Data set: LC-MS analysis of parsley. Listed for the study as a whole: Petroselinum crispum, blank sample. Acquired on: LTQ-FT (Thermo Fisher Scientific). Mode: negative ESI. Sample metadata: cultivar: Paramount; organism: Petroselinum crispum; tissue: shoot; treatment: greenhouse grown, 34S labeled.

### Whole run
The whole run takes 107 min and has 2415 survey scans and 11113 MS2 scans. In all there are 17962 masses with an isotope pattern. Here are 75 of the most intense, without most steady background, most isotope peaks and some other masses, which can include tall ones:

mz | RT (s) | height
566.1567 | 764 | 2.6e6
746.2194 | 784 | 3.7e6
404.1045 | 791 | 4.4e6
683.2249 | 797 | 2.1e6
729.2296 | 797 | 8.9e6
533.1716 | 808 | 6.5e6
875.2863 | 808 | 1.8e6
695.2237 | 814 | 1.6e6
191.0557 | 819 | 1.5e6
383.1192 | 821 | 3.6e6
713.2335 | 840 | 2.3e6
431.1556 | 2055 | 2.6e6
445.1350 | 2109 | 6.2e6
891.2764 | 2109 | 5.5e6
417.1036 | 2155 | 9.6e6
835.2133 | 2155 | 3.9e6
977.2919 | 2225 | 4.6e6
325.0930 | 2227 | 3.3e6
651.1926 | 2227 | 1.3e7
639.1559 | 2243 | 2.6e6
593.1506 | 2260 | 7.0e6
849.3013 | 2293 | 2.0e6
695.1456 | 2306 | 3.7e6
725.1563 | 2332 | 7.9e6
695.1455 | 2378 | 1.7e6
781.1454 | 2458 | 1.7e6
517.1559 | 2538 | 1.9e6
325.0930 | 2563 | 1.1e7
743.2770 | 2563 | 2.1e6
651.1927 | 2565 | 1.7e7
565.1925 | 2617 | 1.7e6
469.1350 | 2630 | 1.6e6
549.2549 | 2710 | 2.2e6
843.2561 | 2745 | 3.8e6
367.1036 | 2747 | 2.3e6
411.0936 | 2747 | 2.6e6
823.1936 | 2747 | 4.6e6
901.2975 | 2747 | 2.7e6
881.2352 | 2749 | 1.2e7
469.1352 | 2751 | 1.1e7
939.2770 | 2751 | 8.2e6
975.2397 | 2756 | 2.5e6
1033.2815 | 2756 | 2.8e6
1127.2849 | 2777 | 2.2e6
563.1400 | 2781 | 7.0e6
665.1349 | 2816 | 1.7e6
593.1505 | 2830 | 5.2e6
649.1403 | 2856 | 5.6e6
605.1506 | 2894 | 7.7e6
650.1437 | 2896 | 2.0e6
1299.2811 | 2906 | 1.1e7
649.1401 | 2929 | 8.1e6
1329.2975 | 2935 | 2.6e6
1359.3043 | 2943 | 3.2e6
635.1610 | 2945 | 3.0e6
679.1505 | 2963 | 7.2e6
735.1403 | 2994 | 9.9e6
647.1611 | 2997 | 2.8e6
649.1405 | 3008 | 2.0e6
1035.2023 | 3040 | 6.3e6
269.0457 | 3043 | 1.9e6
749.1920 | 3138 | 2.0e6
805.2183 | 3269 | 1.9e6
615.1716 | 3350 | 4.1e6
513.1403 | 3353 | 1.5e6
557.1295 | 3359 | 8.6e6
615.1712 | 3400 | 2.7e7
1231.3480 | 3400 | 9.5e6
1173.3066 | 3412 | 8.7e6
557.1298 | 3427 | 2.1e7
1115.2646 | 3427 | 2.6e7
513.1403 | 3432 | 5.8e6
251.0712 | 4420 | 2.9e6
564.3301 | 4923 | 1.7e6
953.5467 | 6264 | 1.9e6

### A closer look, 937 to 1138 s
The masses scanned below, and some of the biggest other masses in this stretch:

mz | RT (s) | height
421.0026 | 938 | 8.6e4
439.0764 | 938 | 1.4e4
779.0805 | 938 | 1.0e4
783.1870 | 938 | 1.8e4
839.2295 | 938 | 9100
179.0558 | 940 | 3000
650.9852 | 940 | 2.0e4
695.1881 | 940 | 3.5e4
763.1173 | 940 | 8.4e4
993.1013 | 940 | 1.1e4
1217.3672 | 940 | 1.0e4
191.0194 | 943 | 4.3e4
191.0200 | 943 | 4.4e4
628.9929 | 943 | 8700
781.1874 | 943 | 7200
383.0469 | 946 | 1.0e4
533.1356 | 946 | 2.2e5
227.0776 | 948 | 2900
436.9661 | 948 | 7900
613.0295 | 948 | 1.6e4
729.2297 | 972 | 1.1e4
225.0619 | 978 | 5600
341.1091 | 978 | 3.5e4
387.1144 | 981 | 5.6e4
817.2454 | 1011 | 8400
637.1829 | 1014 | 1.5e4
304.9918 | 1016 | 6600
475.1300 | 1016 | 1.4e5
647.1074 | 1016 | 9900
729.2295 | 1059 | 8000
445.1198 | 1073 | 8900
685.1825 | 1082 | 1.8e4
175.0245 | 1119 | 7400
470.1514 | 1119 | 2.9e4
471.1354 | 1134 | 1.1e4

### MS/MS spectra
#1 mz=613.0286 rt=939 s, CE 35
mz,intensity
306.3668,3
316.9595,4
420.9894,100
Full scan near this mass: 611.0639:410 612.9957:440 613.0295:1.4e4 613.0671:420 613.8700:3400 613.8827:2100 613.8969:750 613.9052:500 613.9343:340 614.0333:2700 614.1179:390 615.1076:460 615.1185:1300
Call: Ranked ion formulas (unconfirmed): C18H17N2O22-, score 0.21.

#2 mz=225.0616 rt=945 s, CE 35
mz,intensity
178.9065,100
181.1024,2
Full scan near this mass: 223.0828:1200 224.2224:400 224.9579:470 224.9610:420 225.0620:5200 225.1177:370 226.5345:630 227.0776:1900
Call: Ion formula probably C7H13O8-. Another ion of the same compound would help confirm this. Much of the strong signal is not assigned to this ion.

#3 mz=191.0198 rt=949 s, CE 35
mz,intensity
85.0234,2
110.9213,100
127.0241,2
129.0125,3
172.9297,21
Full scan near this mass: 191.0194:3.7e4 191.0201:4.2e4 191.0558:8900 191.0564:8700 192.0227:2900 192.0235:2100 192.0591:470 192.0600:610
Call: Ion formula probably C6H7O7-. Much of the strong signal is not assigned to this ion. The spectrum may be mixed.

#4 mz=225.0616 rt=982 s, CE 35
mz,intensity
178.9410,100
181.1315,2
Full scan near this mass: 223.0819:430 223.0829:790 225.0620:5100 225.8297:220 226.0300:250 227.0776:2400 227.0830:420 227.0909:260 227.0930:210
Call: Ion formula probably C7H13O8-. A better scan would help confirm this. Much of the strong signal is not assigned to this ion.

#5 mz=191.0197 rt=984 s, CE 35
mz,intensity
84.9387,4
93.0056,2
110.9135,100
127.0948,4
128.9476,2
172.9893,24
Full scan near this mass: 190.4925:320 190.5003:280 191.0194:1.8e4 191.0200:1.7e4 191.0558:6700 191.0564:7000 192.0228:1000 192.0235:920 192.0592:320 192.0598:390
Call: Ion formula probably C6H7O7-. Much of the strong signal is not assigned to this ion. The spectrum may be mixed.

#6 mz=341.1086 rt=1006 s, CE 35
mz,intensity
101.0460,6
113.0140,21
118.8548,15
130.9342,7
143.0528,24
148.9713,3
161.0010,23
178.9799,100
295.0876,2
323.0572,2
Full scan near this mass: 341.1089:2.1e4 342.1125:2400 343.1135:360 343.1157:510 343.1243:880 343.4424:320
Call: Ion formula probably C12H21O11-. A better scan would help confirm this. Much of the strong signal is not assigned to this ion.

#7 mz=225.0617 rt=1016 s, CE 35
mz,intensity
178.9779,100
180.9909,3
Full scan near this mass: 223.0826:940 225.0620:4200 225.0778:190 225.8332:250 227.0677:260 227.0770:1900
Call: Composition C7H13O8-; not identified further. A better scan would help confirm this. Much of the strong signal is not assigned to this ion.

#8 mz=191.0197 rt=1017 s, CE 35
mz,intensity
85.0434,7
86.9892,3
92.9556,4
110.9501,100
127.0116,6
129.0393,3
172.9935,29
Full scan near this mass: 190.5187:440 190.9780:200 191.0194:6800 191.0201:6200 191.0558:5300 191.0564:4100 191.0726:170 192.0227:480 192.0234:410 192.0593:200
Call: Ion formula probably C6H7O7-. Much of the strong signal is not assigned to this ion. The spectrum may be mixed.

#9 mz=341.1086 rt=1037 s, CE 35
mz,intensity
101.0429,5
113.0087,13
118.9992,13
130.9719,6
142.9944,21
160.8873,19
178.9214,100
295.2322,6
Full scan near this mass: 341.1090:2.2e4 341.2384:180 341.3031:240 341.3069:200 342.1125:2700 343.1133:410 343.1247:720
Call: Ion formula probably C12H21O11-. A better scan would help confirm this. Much of the strong signal is not assigned to this ion.

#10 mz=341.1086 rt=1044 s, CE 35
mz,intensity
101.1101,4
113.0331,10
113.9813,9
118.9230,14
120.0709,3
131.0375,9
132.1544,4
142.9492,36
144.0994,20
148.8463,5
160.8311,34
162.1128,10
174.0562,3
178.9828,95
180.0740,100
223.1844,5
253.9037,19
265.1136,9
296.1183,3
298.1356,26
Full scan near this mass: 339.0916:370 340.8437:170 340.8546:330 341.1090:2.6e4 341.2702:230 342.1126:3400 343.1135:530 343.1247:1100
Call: Ion formula probably C12H21O11-. A better scan would help confirm this. Much of the strong signal is not assigned to this ion.

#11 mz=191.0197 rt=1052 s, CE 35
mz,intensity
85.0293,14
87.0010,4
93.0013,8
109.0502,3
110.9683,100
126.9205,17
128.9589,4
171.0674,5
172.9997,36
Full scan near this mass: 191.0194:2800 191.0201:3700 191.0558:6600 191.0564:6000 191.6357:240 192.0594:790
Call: Ion formula probably C6H7O7-. A better scan would help confirm this. Much of the strong signal is not assigned to this ion. The spectrum may be mixed.

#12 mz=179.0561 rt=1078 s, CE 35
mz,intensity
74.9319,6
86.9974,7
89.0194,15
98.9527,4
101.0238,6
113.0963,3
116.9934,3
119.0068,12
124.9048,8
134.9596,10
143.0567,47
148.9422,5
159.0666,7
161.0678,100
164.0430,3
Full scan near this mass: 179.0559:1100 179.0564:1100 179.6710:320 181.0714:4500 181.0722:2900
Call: Ion formula probably C6H11O6-. A better scan would help confirm this. Much of the strong signal is not assigned to this ion. The spectrum may be mixed.

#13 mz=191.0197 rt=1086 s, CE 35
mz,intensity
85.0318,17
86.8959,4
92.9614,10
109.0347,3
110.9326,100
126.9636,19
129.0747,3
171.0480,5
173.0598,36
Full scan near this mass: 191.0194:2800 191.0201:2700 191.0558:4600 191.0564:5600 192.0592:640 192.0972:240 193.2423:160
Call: Ion formula probably C6H7O7-. A better scan would help confirm this. Much of the strong signal is not assigned to this ion. The spectrum may be mixed.

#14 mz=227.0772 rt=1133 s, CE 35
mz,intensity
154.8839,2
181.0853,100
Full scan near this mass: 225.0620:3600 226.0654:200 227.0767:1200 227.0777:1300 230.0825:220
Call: Ion formula probably C7H15O8-. Another ion of the same compound would help confirm this. Much of the strong signal is not assigned to this ion.

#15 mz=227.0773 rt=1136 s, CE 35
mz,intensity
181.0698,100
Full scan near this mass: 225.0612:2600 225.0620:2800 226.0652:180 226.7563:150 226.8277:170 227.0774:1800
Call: Ion formula probably C7H15O8-. Another ion of the same compound would help confirm this.

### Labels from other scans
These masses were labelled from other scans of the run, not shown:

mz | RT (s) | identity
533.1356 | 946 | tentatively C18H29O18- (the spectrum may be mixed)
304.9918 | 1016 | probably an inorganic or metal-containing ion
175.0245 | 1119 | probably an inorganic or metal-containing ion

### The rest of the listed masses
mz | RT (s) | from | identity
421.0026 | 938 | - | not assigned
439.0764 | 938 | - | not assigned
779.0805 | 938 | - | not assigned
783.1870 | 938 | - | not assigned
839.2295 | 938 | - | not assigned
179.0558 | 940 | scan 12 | tentatively C6H11O6- (the spectrum may be mixed)
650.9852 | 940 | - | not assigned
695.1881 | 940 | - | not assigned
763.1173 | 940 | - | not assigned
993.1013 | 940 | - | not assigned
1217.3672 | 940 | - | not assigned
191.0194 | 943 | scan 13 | tentatively C6H7O7- (the spectrum may be mixed)
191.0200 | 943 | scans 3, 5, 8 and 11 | tentatively C6H7O7- (the spectrum may be mixed)
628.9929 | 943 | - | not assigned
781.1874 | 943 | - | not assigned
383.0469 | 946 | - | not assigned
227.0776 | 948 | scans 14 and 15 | tentatively C7H15O8- (the spectrum may be mixed)
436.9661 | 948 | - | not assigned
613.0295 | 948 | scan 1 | not assigned
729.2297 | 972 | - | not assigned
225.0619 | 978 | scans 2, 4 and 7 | tentatively C7H13O8- (the spectrum may be mixed)
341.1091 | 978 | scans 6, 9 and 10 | tentatively C12H21O11- (the spectrum may be mixed)
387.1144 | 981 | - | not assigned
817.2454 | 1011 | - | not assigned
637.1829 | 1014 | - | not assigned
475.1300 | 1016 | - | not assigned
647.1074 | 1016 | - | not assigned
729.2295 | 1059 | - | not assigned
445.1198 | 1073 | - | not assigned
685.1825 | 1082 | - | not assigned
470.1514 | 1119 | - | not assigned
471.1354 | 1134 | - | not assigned